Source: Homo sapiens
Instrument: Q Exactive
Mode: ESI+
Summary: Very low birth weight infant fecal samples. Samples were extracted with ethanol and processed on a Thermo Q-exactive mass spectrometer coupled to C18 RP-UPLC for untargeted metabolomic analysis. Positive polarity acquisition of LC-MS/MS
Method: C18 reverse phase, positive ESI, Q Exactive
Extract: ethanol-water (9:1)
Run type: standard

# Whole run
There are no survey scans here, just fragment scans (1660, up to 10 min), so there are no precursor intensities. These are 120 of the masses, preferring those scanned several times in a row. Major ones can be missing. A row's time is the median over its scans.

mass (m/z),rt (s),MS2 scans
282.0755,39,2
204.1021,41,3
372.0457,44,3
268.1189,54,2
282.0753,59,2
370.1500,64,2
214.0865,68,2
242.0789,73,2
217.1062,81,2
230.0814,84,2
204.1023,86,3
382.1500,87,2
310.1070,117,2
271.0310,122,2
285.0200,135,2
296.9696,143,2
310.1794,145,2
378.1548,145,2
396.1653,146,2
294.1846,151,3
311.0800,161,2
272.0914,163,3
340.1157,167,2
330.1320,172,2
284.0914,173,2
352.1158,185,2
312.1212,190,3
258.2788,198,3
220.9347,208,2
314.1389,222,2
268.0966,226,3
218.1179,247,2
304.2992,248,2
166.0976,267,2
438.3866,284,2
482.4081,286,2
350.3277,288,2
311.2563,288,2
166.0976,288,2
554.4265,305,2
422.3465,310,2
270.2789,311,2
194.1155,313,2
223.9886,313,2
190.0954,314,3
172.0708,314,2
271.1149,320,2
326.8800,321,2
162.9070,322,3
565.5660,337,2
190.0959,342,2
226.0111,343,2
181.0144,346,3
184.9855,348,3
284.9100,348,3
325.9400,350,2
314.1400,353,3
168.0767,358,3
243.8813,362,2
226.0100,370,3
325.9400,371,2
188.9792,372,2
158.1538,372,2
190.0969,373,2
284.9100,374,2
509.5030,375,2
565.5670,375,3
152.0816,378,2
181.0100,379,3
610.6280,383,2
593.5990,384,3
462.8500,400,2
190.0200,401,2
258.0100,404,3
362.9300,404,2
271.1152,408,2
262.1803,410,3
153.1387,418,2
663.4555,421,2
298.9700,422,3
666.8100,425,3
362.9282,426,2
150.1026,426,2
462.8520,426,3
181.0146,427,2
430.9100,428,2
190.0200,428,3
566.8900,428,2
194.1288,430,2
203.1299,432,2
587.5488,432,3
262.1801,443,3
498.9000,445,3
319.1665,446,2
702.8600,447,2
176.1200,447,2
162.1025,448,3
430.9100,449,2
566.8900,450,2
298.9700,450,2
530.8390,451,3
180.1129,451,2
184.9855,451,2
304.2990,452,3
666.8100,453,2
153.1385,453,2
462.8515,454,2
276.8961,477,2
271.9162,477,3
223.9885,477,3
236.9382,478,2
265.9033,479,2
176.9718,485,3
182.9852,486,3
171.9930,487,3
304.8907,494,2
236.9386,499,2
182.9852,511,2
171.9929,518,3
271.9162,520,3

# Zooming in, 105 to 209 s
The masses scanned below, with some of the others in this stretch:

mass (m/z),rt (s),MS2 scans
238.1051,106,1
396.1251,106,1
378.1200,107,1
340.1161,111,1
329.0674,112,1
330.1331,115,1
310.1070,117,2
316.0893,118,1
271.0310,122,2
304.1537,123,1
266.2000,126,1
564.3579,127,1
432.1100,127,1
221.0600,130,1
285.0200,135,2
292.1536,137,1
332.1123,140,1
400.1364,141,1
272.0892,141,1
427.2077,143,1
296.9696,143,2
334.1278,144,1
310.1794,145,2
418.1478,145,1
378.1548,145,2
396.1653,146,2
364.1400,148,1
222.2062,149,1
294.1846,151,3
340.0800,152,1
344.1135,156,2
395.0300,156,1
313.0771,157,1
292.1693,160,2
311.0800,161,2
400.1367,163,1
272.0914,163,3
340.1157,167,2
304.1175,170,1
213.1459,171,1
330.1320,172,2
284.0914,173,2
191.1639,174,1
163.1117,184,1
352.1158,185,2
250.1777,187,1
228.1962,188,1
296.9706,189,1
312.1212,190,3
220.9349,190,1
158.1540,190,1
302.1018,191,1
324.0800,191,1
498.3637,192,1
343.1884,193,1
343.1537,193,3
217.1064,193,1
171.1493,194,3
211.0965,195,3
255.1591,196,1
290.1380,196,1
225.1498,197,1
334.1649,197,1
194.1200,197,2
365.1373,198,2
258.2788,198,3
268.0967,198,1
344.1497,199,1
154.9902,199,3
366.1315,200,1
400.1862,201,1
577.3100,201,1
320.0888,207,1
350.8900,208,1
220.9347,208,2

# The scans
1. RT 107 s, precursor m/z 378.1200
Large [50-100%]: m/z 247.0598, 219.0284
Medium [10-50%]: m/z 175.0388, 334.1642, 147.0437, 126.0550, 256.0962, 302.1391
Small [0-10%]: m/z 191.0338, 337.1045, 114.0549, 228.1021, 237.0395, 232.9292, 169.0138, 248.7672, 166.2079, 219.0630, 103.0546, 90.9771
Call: Tentative composition C18H20NO8+. Confidence 0.76.
Peaks:
- 256.0962 C15H14NO3+ loss of C3H6O5
- 247.0598 C13H11O5+ loss of C5H9NO3
- 237.0395 C11H9O6+ loss of C7H11NO2
- 228.1021 C14H14NO2+ loss of C4H6O6
- 219.0284 C11H7O5+ loss of C7H13NO3
- 191.0338 C10H7O4+ loss of C8H13NO4
- 175.0388 C10H7O3+
- 169.0138 C7H5O5+
- 147.0437 C9H7O2+
- 126.0550 C6H8NO2+
- 114.0549 C5H8NO2+
- 103.0546 C8H7+

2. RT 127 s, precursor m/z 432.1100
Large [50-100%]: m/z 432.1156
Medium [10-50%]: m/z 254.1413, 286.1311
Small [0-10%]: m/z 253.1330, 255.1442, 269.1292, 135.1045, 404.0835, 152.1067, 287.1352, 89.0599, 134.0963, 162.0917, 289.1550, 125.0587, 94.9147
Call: Small ions: 134.0963 C9H12N+, 89.0599 C4H9O2+.

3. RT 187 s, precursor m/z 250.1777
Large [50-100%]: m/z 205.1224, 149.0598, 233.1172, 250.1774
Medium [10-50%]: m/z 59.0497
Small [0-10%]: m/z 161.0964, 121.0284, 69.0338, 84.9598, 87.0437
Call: The ion is C13H25NNaO2+. This ion alone may not settle the call. Much of the strong signal is not assigned to this ion.

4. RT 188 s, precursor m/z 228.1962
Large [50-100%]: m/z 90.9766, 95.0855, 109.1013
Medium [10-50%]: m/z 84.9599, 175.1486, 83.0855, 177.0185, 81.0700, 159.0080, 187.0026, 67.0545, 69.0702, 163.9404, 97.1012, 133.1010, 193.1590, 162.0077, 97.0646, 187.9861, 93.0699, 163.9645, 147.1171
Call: Tentative composition C13H26NO2+. Confidence 0.78.
Peaks:
- 193.1590 C13H21O+ loss of H2O + NH3
- 175.1486 C13H19+ loss of 2 H2O + NH3
- 147.1171 C11H15+
- 133.1010 C10H13+
- 109.1013 C8H13+ loss of C5H13NO2
- 97.1012 C7H13+ loss of C6H13NO2
- 97.0646 C6H9O+ loss of C7H17NO
- 95.0855 C7H11+ loss of C6H15NO2
- 93.0699 C7H9+
- 83.0855 C6H11+ loss of C7H15NO2
- 81.0700 C6H9+ loss of C7H17NO2
- 69.0702 C5H9+ loss of C8H17NO2
- 67.0545 C5H7+ loss of C8H19NO2

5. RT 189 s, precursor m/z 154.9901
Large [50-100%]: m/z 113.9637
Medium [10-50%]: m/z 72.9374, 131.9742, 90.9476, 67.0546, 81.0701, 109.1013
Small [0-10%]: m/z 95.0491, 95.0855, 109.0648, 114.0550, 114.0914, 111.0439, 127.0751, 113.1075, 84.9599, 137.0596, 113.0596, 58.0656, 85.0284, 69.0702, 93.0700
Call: Probably not a sample metabolite as such: iron adduct ion, FeC4H7N2O+. Confidence 0.96.

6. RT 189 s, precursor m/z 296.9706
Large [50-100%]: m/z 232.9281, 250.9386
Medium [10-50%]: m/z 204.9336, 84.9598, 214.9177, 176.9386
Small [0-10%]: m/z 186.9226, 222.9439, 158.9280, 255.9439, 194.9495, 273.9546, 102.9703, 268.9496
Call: Likely inorganic or metal-containing ion. Confidence 0.80.

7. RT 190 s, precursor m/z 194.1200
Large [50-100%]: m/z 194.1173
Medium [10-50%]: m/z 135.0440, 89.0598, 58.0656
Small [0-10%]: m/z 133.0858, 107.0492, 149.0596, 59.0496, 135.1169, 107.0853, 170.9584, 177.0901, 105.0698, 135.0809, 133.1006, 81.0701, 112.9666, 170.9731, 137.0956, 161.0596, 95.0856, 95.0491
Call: Likely formula C11H15NO2 ([M+H]+, ion C11H16NO2+). Confidence 0.84.
Peaks:
- 194.1173 C11H16NO2+ (precursor)
- 177.0901 C11H13O2+ loss of NH3
- 149.0596 C9H9O2+ loss of C2H7N
- 137.0956 C9H13O+ loss of C2H3NO
- 135.1169 C10H15+ loss of CHNO2
- 135.0809 C9H11O+ loss of C2H5NO
- 135.0440 C8H7O2+ loss of C3H9N
- 133.1006 C10H13+ loss of CH3NO2
- 107.0853 C8H11+ loss of C3H5NO2
- 107.0492 C7H7O+ loss of C4H9NO
- 105.0698 C8H9+ loss of C3H7NO2
- 81.0701 C6H9+ loss of C5H7NO2
- 59.0496 C3H7O+ loss of C8H9NO
- 58.0656 C3H8N+ loss of C8H8O2

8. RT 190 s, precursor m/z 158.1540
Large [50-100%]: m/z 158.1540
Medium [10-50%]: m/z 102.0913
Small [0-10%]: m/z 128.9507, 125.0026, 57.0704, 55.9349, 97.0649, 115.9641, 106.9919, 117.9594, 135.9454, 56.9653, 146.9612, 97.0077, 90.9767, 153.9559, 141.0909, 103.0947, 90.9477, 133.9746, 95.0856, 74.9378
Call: Likely formula C9H19NO ([M+H]+, ion C9H20NO+).

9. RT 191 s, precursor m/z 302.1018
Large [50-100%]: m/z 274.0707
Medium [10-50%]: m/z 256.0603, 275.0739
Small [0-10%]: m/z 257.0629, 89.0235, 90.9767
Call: Tentative composition C16H16NO5+. Confidence 0.82.
Peaks:
- 274.0707 C14H12NO5+ loss of C2H4
- 256.0603 C14H10NO4+ loss of C2H6O
- 89.0235 C3H5O3+
Possible structures for C16H15NO5 [M+H]+ (probability):
- 7% CCOC(=O)c1cn2c(cc1=O)-c1cc(O)c(O)cc1CC2
- 7% CCOC(=O)c1cn2c3c(cc(OC)cc3c1=O)C(=O)CC2
- 86% something else

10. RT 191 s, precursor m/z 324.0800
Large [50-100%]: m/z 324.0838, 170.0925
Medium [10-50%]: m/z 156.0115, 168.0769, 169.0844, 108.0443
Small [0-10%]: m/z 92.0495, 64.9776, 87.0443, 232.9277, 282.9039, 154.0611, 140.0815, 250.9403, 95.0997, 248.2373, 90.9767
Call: Candidate ion formulas, none certain: C17H14N3O2S+ 0.80. If right, neutral C17H13N3O2S, [M+H]+. Under C17H14N3O2S+: peaks explained: 156.0115 C6H6NO2S+, 108.0443 C6H6NO+, 92.0495 C6H6N+, 87.0443 C4H7O2+.

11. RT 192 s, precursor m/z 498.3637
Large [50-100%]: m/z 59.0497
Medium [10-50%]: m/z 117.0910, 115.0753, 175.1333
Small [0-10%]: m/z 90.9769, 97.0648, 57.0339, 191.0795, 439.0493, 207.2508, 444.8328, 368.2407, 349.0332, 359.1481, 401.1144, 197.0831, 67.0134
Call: Likely formula C24H48O9 ([M+NH4]+, ion C24H52NO9+). Confidence 0.87.
Peaks:
- 175.1333 C9H19O3+
- 117.0910 C6H13O2+
- 115.0753 C6H11O2+
- 97.0648 C6H9O+
- 59.0497 C3H7O+
- 57.0339 C3H5O+

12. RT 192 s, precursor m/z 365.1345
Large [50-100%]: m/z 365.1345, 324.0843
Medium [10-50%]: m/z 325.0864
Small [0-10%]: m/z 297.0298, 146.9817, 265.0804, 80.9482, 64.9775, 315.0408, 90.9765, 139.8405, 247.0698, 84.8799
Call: Tentative composition C20H22NaO5+. A better scan would help confirm this.

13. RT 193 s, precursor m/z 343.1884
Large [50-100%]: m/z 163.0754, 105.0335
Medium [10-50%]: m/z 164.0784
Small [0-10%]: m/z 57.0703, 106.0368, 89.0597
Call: Tentative composition C16H27N2O6+. A better scan would help confirm this. Confidence 0.75.
Peaks:
- 163.0754 C10H11O2+ loss of C6H16N2O4
- 105.0335 C7H5O+
- 57.0703 C4H9+

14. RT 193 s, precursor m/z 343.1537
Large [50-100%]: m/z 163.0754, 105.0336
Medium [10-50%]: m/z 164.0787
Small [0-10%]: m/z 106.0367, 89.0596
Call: Tentatively Di(propylene glycol) dibenzoate, CC(COCC(C)OC(=O)c1ccccc1)OC(=O)c1ccccc1 (C20H22O5, [M+H]+). Confidence 0.61.
Peaks:
- 163.0754 C10H11O2+ loss of C10H12O3
- 105.0336 C7H5O+
Possible structures for C20H22O5 [M+H]+ (probability):
- 61% Di(propylene glycol) dibenzoate, CC(COCC(C)OC(=O)c1ccccc1)OC(=O)c1ccccc1
- 11% 2-(2-benzoyloxypropoxy)propyl benzoate, CC(COC(=O)c1ccccc1)OCC(C)OC(=O)c1ccccc1
- 10% 3-(3-benzoyloxypropoxy)propyl benzoate, O=C(OCCCOCCCOC(=O)c1ccccc1)c1ccccc1
- 9% 2-(1-benzoyloxypropan-2-yloxy)propyl benzoate, CC(COC(=O)c1ccccc1)OC(C)COC(=O)c1ccccc1
- 9% something else

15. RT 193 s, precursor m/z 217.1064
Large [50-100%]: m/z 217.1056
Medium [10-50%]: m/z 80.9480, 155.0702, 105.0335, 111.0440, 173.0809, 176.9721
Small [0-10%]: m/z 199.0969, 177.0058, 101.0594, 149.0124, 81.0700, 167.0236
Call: Tentative composition C10H17O5+. May be an in-source fragment. Confidence 0.54.
Peaks:
- 217.1056 C10H17O5+ (precursor)
- 199.0969 C10H15O4+ loss of H2O
- 173.0809 C8H13O4+ loss of C2H4O
- 155.0702 C8H11O3+ loss of C2H6O2
- 111.0440 C6H7O2+ loss of C4H10O3
- 105.0335 C7H5O+
- 101.0594 C5H9O2+ loss of C5H8O3
- 81.0700 C6H9+ loss of C4H8O5

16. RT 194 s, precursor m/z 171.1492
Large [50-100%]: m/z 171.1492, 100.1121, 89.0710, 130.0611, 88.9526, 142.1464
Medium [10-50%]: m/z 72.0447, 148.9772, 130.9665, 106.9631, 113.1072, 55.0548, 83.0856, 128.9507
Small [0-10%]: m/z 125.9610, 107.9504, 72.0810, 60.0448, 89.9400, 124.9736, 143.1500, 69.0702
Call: Likely formula C9H18N2O ([M+H]+, ion C9H19N2O+). Confidence 0.90.
Peaks:
- 171.1492 C9H19N2O+ (precursor)
- 113.1072 C6H13N2+ loss of C3H6O
- 100.1121 C6H14N+ loss of C3H5NO
- 89.0710 C3H9N2O+ loss of C6H10
- 83.0856 C6H11+ loss of C3H8N2O
- 72.0810 C4H10N+ loss of C5H9NO
- 72.0447 C3H6NO+ loss of C6H13N
- 69.0702 C5H9+ loss of C4H10N2O
- 60.0448 C2H6NO+ loss of C7H13N
- 55.0548 C4H7+ loss of C5H12N2O
Possible structures for C9H18N2O [M+H]+ (probability):
- 19% 2-amino-N-cyclohexylpropanamide, CC(N)C(=O)NC1CCCCC1
- 8% 1-Cyclohexyl-3-ethylurea, CCNC(=O)NC1CCCCC1
- 73% something else

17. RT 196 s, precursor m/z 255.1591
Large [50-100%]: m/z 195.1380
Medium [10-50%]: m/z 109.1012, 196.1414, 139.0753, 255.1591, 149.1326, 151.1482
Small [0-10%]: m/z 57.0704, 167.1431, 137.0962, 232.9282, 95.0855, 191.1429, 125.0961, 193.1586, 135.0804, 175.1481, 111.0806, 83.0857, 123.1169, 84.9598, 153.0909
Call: Likely formula C14H22O4 ([M+H]+, ion C14H23O4+). Confidence 0.90.
Peaks:
- 255.1591 C14H23O4+ (precursor)
- 195.1380 C12H19O2+ loss of C2H4O2
- 167.1431 C11H19O+ loss of C3H4O3
- 151.1482 C11H19+ loss of C3H4O4
- 149.1326 C11H17+ loss of C3H6O4
- 139.0753 C8H11O2+ loss of C6H12O2
- 137.0962 C9H13O+ loss of C5H10O3
- 109.1012 C8H13+ loss of C6H10O4
- 95.0855 C7H11+ loss of C7H12O4
- 57.0704 C4H9+ loss of C10H14O4

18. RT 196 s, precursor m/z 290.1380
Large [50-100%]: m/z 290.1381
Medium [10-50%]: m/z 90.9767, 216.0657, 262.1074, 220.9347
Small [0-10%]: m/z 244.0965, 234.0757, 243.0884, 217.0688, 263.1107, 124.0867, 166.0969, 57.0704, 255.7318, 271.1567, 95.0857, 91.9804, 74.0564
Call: Likely formula C16H19NO4 ([M+H]+, ion C16H20NO4+). Confidence 0.85.
Peaks:
- 290.1381 C16H20NO4+ (precursor)
- 262.1074 C14H16NO4+ loss of C2H4
- 244.0965 C14H14NO3+ loss of C2H6O
- 234.0757 C12H12NO4+ loss of C4H8
- 216.0657 C12H10NO3+ loss of C4H10O

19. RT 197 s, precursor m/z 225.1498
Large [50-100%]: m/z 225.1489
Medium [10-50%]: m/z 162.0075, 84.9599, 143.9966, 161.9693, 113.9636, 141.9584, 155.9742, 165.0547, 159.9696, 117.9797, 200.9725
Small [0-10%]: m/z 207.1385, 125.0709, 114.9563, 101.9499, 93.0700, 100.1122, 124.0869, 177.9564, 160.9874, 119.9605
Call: The ion is C13H21O3+. A better scan would help confirm this. Much of the strong signal is not assigned to this ion.

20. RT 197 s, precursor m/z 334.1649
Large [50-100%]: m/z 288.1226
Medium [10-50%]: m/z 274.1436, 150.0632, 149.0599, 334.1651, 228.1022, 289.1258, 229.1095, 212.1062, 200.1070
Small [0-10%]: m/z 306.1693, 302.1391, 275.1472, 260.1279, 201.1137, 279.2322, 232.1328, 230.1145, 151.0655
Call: Likely formula C18H23NO5 ([M+H]+, ion C18H24NO5+). Confidence 0.88.
Peaks:
- 334.1651 C18H24NO5+ (precursor)
- 306.1693 C17H24NO4+ loss of CO
- 302.1391 C17H20NO4+ loss of CH4O
- 288.1226 C16H18NO4+ loss of C2H6O
- 274.1436 C16H20NO3+ loss of C2H4O2
- 260.1279 C15H18NO3+ loss of C3H6O2
- 229.1095 C14H15NO2+•
- 228.1022 C14H14NO2+ loss of C4H10O3
- 212.1062 C14H14NO+ loss of C4H10O4
- 200.1070 C13H14NO+ loss of C5H10O4
- 149.0599 C9H9O2+ loss of C9H15NO3

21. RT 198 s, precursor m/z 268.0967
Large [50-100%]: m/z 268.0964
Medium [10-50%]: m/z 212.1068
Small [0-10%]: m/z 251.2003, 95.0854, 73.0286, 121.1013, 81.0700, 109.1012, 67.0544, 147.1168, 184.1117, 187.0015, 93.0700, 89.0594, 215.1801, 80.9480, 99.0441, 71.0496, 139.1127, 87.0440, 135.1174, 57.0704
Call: The ion is C16H14NO3+. A better scan would help confirm this.

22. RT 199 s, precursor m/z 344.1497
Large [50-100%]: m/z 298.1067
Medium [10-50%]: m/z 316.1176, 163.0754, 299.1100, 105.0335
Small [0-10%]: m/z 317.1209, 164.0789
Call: Likely formula C19H21NO5 ([M+H]+, ion C19H22NO5+). Confidence 0.84.
Peaks:
- 316.1176 C17H18NO5+ loss of C2H4
- 298.1067 C17H16NO4+ loss of C2H6O
- 163.0754 C10H11O2+ loss of C9H11NO3
- 105.0335 C7H5O+

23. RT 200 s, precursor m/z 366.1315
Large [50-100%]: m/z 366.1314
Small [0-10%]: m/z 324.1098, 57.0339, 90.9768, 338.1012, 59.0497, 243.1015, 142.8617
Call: Comes out with scan 22, and together they fit one molecule, C19H21NO5, as [M+H]+ there and [M+Na]+ here. So this ion is probably C19H21NNaO5+.

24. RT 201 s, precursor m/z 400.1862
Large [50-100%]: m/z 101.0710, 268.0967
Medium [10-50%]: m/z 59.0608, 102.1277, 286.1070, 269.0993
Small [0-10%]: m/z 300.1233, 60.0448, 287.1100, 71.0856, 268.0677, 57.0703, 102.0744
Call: Candidate ion formulas, none certain: C21H26N3O5+ 0.67. If right, neutral C21H25N3O5, [M+H]+. Under C21H26N3O5+: peaks explained: 300.1233 C17H18NO4+, 286.1070 C16H16NO4+, 268.0967 C16H14NO3+, 102.1277 C6H16N+, 101.0710 C4H9N2O+, 60.0448 C2H6NO+, 59.0608 C2H7N2+.

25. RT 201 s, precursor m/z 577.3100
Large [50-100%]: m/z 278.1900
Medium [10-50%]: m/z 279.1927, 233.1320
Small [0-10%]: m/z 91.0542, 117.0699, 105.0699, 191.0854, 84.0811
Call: Small ions: 117.0699 C9H9+, 91.0542 C7H7+.

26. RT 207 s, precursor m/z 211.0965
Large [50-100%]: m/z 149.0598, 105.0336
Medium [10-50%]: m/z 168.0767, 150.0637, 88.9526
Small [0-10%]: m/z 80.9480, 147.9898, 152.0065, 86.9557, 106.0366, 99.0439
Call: Tentatively 2-(2-Hydroxyethoxy)ethyl benzoate, O=C(OCCOCCO)c1ccccc1 (C11H14O4, [M+H]+). Confidence 0.57. Class: Benzene and substituted derivatives.
Peaks:
- 149.0598 C9H9O2+ loss of C2H6O2
- 105.0336 C7H5O+ loss of C4H10O3
Possible structures for C11H14O4 [M+H]+ (probability):
- 57% 2-(2-Hydroxyethoxy)ethyl benzoate, O=C(OCCOCCO)c1ccccc1
- 43% something else

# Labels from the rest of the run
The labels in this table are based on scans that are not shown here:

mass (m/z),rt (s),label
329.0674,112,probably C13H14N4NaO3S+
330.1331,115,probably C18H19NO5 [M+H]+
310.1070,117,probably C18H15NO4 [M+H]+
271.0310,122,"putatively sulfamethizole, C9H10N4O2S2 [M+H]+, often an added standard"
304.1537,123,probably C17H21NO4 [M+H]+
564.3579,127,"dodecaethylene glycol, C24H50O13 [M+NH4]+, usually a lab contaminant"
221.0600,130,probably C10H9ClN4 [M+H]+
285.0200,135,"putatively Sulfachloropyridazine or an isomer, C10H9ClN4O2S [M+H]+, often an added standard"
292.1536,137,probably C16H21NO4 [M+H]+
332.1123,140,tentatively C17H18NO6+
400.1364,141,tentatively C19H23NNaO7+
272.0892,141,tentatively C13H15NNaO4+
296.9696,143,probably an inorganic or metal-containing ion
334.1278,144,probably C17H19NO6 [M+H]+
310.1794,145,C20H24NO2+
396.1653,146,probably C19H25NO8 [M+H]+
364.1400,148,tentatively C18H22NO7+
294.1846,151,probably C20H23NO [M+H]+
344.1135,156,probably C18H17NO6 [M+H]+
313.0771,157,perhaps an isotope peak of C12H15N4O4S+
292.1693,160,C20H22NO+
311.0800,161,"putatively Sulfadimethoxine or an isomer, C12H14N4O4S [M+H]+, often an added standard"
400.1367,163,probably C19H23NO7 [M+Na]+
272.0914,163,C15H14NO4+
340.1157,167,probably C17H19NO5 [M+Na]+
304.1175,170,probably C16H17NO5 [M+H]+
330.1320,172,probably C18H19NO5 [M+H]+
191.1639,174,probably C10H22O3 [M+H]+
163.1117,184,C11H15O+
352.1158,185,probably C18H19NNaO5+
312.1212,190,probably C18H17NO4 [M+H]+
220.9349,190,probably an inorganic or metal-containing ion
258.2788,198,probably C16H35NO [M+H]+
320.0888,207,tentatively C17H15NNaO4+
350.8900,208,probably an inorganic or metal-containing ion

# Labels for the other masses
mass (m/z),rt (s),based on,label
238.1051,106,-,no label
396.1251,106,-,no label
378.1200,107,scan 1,tentatively C18H20NO8+
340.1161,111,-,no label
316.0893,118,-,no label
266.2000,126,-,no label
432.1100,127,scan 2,no label
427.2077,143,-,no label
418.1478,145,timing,probably [M+Na]+ of the molecule that gives 396.1653 (C19H25NO8)
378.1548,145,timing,probably [M+H-H2O]+ of the molecule that gives 396.1653 (C19H25NO8)
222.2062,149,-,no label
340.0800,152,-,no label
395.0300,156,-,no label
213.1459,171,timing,probably [M+Na]+ of the molecule that gives 191.1639 (C10H22O3)
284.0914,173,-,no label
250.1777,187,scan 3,probably C13H25NNaO2+ (the spectrum may be mixed)
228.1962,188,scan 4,tentatively C13H26NO2+
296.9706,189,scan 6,probably an inorganic or metal-containing ion
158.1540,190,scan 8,probably C9H19NO [M+H]+
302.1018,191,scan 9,tentatively C16H16NO5+
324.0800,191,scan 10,no label
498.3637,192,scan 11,probably C24H48O9 [M+NH4]+
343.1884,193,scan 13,tentatively C16H27N2O6+
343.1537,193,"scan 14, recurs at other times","tentatively Di(propylene glycol) dibenzoate, C20H22O5 [M+H]+, usually a lab contaminant (perhaps background, or a peak's tail)"
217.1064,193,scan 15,tentatively C10H17O5+
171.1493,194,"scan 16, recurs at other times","probably C9H18N2O [M+H]+ (perhaps background, or a peak's tail)"
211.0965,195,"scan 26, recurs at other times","tentatively 2-(2-Hydroxyethoxy)ethyl benzoate, C11H14O4 [M+H]+, usually a lab contaminant (perhaps background, or a peak's tail)"
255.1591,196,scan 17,probably C14H22O4 [M+H]+
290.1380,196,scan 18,probably C16H19NO4 [M+H]+
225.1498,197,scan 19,probably C13H21O3+ (the spectrum may be mixed)
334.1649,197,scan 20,probably C18H23NO5 [M+H]+
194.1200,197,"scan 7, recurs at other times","probably C11H15NO2 [M+H]+ (perhaps background, or a peak's tail)"
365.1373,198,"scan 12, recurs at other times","tentatively C20H22NaO5+ (perhaps background, or a peak's tail)"
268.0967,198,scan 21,probably C16H14NO3+
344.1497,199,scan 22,probably C19H21NO5 [M+H]+
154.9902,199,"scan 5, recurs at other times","probably an iron adduct ion (perhaps background, or a peak's tail)"
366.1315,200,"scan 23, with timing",probably [M+Na]+ of the molecule that gives 344.1497 (C19H21NO5)
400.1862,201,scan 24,no label
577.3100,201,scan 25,no label
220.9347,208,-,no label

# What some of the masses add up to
- At 146 s, 3 masses probably come from one molecule, C19H25NO8: 396.1653 [M+H]+, 418.1478 [M+Na]+ and 378.1548 [M+H-H2O]+.
- At 174 s, 2 masses probably come from one molecule, C10H22O3: 191.1639 [M+H]+ and 213.1459 [M+Na]+.
- At 199 s, 2 masses probably come from one molecule, C19H21NO5: 344.1497 [M+H]+ and 366.1315 [M+Na]+.